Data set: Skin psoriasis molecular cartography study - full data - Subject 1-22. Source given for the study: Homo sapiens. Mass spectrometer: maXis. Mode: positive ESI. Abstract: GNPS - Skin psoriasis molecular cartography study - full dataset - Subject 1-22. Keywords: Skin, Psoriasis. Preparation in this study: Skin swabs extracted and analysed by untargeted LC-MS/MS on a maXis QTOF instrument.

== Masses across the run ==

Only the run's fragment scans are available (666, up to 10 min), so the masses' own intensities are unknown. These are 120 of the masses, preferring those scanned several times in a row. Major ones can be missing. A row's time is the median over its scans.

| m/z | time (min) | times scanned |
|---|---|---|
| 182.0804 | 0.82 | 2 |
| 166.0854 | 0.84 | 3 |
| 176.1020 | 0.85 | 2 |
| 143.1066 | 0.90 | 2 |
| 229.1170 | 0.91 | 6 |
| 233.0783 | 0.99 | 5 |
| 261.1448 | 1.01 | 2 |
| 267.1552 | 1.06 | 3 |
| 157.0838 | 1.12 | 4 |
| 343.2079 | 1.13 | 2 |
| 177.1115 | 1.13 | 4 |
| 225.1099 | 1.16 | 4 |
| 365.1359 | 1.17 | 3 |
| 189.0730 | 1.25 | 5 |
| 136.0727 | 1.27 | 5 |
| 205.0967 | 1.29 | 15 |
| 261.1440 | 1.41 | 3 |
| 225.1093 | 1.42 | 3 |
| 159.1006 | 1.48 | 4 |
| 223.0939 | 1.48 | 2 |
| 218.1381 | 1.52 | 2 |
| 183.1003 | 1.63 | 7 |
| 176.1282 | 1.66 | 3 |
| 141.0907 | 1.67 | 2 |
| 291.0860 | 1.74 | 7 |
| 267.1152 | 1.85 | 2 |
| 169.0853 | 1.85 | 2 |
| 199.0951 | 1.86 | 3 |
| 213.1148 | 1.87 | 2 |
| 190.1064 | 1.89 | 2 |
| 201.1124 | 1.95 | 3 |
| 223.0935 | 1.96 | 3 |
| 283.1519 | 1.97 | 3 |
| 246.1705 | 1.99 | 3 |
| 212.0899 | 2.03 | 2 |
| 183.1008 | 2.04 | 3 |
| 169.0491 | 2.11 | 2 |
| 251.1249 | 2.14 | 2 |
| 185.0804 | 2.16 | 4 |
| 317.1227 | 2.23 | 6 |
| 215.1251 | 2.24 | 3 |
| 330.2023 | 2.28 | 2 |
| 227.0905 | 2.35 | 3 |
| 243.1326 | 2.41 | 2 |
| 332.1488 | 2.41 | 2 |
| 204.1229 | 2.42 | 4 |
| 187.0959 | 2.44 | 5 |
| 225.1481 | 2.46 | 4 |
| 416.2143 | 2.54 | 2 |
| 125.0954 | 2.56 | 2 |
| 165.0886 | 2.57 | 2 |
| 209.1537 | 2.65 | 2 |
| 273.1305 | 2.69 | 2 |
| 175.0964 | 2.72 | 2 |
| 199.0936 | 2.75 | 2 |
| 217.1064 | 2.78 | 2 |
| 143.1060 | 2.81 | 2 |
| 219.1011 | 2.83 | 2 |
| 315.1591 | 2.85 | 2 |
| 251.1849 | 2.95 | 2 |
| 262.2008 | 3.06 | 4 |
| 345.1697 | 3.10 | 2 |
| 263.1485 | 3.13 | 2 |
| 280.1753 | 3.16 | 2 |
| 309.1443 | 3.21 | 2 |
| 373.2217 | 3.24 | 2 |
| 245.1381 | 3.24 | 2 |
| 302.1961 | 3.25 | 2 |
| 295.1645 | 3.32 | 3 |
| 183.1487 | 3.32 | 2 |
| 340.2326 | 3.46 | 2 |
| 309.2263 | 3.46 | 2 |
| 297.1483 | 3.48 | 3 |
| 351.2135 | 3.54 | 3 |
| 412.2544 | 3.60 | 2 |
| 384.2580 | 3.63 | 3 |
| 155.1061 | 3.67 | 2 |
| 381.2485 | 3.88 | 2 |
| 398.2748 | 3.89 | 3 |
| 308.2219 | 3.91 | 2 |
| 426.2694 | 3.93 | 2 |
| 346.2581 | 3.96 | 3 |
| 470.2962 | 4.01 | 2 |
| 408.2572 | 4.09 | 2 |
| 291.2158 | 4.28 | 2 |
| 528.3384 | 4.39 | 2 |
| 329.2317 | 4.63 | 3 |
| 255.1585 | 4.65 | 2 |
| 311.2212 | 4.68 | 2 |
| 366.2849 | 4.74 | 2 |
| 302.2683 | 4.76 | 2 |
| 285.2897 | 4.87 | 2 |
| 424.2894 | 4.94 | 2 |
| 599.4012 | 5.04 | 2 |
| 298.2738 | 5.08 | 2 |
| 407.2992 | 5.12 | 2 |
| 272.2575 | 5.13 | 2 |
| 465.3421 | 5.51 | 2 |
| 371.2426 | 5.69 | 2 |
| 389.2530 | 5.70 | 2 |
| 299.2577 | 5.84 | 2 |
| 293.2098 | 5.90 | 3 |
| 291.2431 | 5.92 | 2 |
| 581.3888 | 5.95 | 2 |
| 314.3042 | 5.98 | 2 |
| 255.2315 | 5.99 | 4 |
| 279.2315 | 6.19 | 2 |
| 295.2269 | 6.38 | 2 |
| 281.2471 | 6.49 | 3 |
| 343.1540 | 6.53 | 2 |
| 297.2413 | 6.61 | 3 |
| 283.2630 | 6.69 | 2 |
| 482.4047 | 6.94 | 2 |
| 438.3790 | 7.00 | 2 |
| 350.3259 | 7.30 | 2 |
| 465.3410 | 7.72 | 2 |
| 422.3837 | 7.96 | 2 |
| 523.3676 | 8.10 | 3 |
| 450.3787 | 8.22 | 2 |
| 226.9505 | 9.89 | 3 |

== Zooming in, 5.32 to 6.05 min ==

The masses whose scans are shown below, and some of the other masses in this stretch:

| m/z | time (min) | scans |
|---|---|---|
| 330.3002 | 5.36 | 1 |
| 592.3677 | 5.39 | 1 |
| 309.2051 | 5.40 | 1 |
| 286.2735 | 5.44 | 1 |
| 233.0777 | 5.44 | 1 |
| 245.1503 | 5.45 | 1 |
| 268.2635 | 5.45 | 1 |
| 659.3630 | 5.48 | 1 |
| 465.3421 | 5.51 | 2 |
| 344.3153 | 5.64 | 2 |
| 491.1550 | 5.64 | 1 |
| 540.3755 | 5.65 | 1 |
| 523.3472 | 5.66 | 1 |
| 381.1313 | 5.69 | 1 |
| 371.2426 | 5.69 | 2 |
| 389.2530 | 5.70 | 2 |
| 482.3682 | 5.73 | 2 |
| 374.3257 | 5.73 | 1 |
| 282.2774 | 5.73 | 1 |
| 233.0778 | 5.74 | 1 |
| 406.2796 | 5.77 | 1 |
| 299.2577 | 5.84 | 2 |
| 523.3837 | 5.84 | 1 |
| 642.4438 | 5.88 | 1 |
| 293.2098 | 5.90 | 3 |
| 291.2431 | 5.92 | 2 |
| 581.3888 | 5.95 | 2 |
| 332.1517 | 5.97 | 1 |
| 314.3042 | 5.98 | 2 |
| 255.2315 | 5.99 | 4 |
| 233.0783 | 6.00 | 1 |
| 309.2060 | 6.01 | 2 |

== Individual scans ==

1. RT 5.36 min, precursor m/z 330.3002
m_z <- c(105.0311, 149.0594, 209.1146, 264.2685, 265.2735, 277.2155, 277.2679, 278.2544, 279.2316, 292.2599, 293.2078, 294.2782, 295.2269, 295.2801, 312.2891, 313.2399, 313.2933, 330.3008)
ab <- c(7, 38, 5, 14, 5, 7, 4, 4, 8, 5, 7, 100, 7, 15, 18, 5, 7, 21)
C19H40NO3+; most likely C19H39NO3 as [M+H]+. No structure assigned.
Peak assignments: m/z 330.3008 C19H40NO3+ (precursor); m/z 312.2891 C19H38NO2+ loss of H2O; m/z 294.2782 C19H36NO+ loss of 2 H2O; m/z 264.2685 C18H34N+

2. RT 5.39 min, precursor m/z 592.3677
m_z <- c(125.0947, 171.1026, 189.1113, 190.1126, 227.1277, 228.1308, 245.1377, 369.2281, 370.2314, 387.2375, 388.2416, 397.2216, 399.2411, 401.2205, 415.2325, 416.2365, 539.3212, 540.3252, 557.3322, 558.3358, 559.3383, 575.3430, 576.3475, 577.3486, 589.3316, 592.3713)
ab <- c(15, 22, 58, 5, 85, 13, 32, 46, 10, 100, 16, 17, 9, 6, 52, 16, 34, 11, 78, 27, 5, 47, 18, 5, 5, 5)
Tentative composition C29H54NO11+.
Peak assignments: m/z 592.3713 C29H54NO11+ (precursor); m/z 575.3430 C29H51O11+ loss of NH3; m/z 557.3322 C29H49O10+ loss of H2O + NH3; m/z 539.3212 C29H47O9+ loss of 2 H2O + NH3; m/z 415.2325 C21H35O8+; m/z 387.2375 C20H35O7+; m/z 369.2281 C20H33O6+; m/z 245.1377 C12H21O5+; m/z 227.1277 C12H19O4+; m/z 189.1113 C9H17O4+; m/z 171.1026 C9H15O3+

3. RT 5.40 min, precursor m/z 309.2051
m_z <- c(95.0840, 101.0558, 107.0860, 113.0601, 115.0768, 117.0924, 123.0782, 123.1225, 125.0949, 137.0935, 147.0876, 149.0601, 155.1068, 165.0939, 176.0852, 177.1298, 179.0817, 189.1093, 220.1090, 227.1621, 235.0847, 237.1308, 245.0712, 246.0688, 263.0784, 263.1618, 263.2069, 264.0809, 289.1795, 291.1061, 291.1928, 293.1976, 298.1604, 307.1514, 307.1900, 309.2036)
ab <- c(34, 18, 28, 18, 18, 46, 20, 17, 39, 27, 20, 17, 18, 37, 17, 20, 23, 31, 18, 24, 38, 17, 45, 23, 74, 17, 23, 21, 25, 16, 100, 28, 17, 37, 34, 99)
Tentative composition C18H29O4+. Some main peaks are unassigned, so the spectrum may be mixed.

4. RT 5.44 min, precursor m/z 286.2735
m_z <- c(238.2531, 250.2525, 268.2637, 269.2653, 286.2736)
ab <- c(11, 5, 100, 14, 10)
C17H36NO2+; most likely C17H35NO2 as [M+H]+. No structure assigned. This scan alone may not settle the call.
Peak assignments: m/z 286.2736 C17H36NO2+ (precursor); m/z 268.2637 C17H34NO+ loss of H2O; m/z 250.2525 C17H32N+ loss of 2 H2O; m/z 238.2531 C16H32N+ loss of CH4O2

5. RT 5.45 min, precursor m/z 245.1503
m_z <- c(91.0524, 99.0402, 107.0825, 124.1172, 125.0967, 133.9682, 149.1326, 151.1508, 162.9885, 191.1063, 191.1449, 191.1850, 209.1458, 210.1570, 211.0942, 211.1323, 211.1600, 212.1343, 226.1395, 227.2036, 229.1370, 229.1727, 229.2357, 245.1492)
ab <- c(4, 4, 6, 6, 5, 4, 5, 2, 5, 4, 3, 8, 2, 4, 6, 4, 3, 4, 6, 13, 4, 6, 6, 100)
Small ions: 149.1326 C11H17+, 125.0967 C8H13O+.

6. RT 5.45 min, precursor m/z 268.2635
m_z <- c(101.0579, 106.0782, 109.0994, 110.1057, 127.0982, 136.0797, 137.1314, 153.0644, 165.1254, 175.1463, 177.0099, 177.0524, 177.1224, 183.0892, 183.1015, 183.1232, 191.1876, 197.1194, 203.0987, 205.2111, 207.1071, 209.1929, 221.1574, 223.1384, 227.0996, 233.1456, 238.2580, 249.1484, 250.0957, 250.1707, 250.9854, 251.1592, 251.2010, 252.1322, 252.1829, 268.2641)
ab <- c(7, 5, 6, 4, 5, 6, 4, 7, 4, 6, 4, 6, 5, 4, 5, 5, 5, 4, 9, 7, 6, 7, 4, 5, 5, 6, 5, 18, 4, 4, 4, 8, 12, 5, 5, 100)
Tentative composition C17H34NO+. This scan alone may not settle the call.

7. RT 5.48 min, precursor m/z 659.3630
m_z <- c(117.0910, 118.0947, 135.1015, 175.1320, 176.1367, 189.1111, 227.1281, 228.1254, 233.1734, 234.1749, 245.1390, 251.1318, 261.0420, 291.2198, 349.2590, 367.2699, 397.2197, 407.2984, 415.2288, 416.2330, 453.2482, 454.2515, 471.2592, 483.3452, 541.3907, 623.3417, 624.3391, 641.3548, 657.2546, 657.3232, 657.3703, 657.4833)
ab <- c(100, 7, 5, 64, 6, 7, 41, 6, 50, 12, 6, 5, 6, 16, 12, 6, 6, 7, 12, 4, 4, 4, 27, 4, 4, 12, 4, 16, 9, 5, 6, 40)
Tentative composition C33H55O13+. This scan alone may not settle the call.
Peak assignments: m/z 641.3548 C33H53O12+ loss of H2O; m/z 623.3417 C33H51O11+ loss of 2 H2O; m/z 483.3452 C31H47O4+; m/z 471.2592 C24H39O9+; m/z 453.2482 C24H37O8+; m/z 407.2984 C21H43O7+; m/z 397.2197 C21H33O7+; m/z 367.2699 C18H39O7+; m/z 349.2590 C18H37O6+; m/z 245.1390 C12H21O5+; m/z 233.1734 C12H25O4+; m/z 227.1281 C12H19O4+; m/z 189.1111 C9H17O4+; m/z 175.1320 C9H19O3+; m/z 135.1015 C6H15O3+; m/z 117.0910 C6H13O2+

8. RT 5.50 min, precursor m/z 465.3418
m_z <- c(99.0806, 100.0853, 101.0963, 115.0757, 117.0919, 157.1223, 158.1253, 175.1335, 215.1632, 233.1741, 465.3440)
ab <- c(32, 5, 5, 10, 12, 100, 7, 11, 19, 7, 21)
C24H49O8+; most likely C24H48O8 as [M+H]+. No structure assigned.
Possible structures for C24H48O8 [M+H]+ (probability): C=CCOCC(C)OCC(C)OCC(C)OCC(C)OCC(C)OCC(C)OCC(C)O (in silico), p=16%; CCC(C)(C)C(=O)OCC(C)OCC(C)OCC(C)OCC(C)OCC(C)OCC(C)O, p=3%; not listed, p=81%
Peak assignments: m/z 465.3440 C24H49O8+ (precursor); m/z 233.1741 C12H25O4+; m/z 215.1632 C12H23O3+; m/z 175.1335 C9H19O3+; m/z 157.1223 C9H17O2+; m/z 117.0919 C6H13O2+; m/z 115.0757 C6H11O2+; m/z 101.0963 C6H13O+; m/z 99.0806 C6H11O+

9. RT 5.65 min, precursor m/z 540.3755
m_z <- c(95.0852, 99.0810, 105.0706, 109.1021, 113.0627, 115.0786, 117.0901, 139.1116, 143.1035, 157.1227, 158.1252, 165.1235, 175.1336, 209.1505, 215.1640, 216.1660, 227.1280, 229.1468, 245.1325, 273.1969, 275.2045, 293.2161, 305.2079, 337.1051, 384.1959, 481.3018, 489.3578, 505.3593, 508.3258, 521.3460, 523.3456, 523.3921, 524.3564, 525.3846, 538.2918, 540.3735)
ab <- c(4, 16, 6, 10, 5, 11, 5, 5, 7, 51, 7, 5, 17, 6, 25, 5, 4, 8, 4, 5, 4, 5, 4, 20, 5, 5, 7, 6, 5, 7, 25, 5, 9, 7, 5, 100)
C26H54NO10+; most likely C26H50O10 as [M+NH4]+. No structure assigned. This scan alone may not settle the call.
Peak assignments: m/z 540.3735 C26H54NO10+ (precursor); m/z 523.3456 C26H51O10+ loss of NH3; m/z 481.3018 C23H45O10+ loss of C3H9N; m/z 245.1325 C19H17+; m/z 229.1468 C15H19NO+•; m/z 227.1280 C12H19O4+; m/z 215.1640 C12H23O3+; m/z 175.1336 C9H19O3+; m/z 157.1227 C9H17O2+; m/z 139.1116 C9H15O+; m/z 117.0901 C6H13O2+; m/z 109.1021 C8H13+; m/z 105.0706 C8H9+; m/z 99.0810 C6H11O+; m/z 95.0852 C7H11+

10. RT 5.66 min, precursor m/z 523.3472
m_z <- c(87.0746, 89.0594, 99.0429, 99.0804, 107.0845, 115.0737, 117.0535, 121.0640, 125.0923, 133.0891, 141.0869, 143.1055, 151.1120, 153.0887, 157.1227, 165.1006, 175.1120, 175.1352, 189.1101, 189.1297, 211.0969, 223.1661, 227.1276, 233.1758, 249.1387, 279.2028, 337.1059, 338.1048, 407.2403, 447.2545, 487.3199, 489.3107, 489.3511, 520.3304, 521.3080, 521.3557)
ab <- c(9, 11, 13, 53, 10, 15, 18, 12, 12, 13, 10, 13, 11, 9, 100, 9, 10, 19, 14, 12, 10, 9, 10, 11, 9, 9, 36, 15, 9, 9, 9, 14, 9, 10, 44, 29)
Comes out with scan 9, and the two masses fit one molecule, C26H50O10, as [M+NH4]+ there and [M+H]+ here. The ion is then C26H51O10+.
Possible structures for C26H50O10 [M+H]+ (probability): CCCCCCC(=O)OCCOCCOCCOCCOCCOCCOCCC(=O)OC(C)(C)C, p=10%; bis[2-[2-(2-butoxyethoxy)ethoxy]ethyl] hexanedioate, CCCCOCCOCCOCCOC(=O)CCCCC(=O)OCCOCCOCCOCCCC, p=6%; CCCCCC(=O)OCCOCCOCCOCCOCCOCCOCCOC(=O)CCCCC, p=4%; C=CCOCCOCCOCCOCCOCCOCCOCCOCCOC(=O)CCCCCC, p=3%; not listed, p=77%
Peak assignments: m/z 407.2403 C23H35O6+; m/z 233.1758 C12H25O4+; m/z 227.1276 C12H19O4+; m/z 211.0969 C11H15O4+; m/z 175.1120 C12H15O+; m/z 157.1227 C9H17O2+; m/z 151.1120 C10H15O+; m/z 143.1055 C8H15O2+; m/z 121.0640 C8H9O+; m/z 117.0535 C5H9O3+; m/z 107.0845 C8H11+; m/z 99.0804 C6H11O+; m/z 99.0429 C5H7O2+; m/z 89.0594 C4H9O2+

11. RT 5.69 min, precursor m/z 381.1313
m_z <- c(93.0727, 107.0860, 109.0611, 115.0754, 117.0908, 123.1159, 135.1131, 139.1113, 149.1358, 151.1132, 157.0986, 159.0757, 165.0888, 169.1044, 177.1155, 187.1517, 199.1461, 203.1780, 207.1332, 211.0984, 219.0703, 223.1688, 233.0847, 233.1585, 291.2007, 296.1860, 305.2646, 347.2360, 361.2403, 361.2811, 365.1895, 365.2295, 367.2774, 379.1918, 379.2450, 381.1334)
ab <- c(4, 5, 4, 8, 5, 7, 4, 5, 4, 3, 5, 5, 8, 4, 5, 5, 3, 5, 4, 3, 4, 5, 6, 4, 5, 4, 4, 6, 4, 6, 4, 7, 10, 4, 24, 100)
Tentative composition C20H22NaO6+. This scan alone may not settle the call.

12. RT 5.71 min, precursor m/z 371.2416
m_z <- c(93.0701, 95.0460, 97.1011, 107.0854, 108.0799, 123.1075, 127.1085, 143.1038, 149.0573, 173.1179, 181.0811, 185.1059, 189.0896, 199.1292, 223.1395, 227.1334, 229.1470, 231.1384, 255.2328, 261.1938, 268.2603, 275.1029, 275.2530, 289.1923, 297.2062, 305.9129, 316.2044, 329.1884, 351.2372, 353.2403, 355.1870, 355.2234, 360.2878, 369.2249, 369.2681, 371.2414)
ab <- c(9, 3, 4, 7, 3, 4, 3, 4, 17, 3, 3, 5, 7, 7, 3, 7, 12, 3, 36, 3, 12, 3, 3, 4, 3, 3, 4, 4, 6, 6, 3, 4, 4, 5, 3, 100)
Composition C20H35O6+; not identified further. This ion alone may not settle the call.

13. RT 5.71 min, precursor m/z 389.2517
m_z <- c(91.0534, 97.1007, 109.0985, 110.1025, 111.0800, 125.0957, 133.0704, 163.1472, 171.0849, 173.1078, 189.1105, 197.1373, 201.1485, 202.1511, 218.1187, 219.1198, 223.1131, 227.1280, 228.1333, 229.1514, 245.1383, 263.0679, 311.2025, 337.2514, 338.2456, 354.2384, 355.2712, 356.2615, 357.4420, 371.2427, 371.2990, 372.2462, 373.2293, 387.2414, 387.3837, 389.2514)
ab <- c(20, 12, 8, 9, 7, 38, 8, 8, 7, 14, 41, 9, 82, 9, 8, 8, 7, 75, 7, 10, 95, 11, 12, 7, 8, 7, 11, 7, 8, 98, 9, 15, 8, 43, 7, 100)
Tentative composition C20H37O7+.
Peak assignments: m/z 389.2514 C20H37O7+ (precursor); m/z 371.2427 C20H35O6+ loss of H2O; m/z 245.1383 C12H21O5+; m/z 227.1280 C12H19O4+; m/z 201.1485 C11H21O3+; m/z 189.1105 C9H17O4+; m/z 163.1472 C12H19+; m/z 125.0957 C8H13O+; m/z 111.0800 C7H11O+; m/z 97.1007 C7H13+; m/z 91.0534 C7H7+

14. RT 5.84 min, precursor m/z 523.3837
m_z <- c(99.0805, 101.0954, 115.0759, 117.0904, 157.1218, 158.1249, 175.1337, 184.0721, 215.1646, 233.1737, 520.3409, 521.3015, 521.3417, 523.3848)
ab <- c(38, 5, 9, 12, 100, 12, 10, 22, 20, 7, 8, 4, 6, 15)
C27H55O9+; most likely C27H54O9 as [M+H]+. No structure assigned.
Possible structures for C27H54O9 [M+H]+ (probability): C=CCOCC(C)OCC(C)OCC(C)OCC(C)OCC(C)OCC(C)OCC(C)OCC(C)O (in silico), p=14%; C=CCOC(C)COC(C)COC(C)COC(C)COC(C)COC(C)COC(C)COC(C)CO (in silico), p=4%; not listed, p=82%
Peak assignments: m/z 523.3848 C27H55O9+ (precursor); m/z 233.1737 C12H25O4+; m/z 215.1646 C12H23O3+; m/z 175.1337 C9H19O3+; m/z 157.1218 C9H17O2+; m/z 117.0904 C6H13O2+; m/z 115.0759 C6H11O2+; m/z 101.0954 C6H13O+; m/z 99.0805 C6H11O+

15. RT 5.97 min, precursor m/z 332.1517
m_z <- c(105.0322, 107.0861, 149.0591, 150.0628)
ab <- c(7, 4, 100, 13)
Likely Diethylene glycol dibenzoate, O=C(OCCOCCOC(=O)c1ccccc1)c1ccccc1 (C18H18O5, [M+NH4]+). This scan alone may not settle the call.
Possible structures for C18H18O5 [M+NH4]+ (probability): Diethylene glycol dibenzoate, O=C(OCCOCCOC(=O)c1ccccc1)c1ccccc1, p=71%; not listed, p=29%
Peak assignments: m/z 149.0591 C9H9O2+ (*CCOC(=O)c1ccccc1); m/z 107.0861 C8H11+; m/z 105.0322 C7H5O+ benzoyl

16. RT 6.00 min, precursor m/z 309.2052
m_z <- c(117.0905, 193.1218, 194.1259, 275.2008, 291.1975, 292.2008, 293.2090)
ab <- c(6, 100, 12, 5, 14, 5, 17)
Composition C18H29O4+; not identified further.
Peak assignments: m/z 193.1218 C12H17O2+; m/z 117.0905 C6H13O2+

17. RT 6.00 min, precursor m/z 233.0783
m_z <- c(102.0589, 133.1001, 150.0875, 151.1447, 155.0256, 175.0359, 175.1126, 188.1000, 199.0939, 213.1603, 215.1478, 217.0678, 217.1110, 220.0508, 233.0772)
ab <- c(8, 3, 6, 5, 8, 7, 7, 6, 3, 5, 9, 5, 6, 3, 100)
Tentative composition C11H14NaO4+. This scan alone may not settle the call.

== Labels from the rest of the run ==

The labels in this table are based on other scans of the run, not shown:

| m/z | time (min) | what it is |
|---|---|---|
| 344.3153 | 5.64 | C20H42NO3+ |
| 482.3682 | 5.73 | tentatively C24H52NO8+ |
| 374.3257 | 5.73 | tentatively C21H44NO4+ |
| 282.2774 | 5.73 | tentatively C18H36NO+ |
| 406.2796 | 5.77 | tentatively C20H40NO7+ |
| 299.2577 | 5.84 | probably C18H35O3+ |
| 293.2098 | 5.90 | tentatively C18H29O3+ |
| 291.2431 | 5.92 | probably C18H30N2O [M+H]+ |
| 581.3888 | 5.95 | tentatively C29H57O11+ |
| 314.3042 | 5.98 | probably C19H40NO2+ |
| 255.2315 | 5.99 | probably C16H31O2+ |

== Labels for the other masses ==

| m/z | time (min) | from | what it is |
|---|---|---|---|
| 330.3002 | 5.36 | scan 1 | probably C19H39NO3 [M+H]+ |
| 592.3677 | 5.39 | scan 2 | tentatively C29H54NO11+ |
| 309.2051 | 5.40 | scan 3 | tentatively C18H29O4+ (the spectrum may be mixed) |
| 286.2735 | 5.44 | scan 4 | probably C17H35NO2 [M+H]+ |
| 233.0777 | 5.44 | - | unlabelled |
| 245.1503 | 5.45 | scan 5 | unlabelled |
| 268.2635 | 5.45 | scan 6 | tentatively C17H34NO+ |
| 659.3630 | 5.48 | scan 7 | tentatively C33H55O13+ |
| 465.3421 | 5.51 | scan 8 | probably C24H48O8 [M+H]+ |
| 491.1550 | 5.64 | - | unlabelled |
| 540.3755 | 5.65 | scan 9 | probably C26H50O10 [M+NH4]+ |
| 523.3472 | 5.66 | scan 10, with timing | probably [M+H]+ of the molecule that gives 540.3755 (C26H50O10) |
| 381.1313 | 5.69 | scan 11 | tentatively C20H22NaO6+ |
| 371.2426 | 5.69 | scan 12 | probably C20H35O6+ |
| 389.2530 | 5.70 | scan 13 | tentatively C20H37O7+ |
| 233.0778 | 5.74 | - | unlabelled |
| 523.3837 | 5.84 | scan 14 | probably C27H54O9 [M+H]+ |
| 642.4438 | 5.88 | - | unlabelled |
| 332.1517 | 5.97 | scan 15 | likely Diethylene glycol dibenzoate, C18H18O5 [M+NH4]+, usually a lab contaminant |
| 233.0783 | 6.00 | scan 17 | tentatively C11H14NaO4+ |
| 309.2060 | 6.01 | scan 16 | C18H29O4+ |

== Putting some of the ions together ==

- At 5.65 min, 2 masses probably come from one molecule, C26H50O10: 540.3755 [M+NH4]+ and 523.3472 [M+H]+.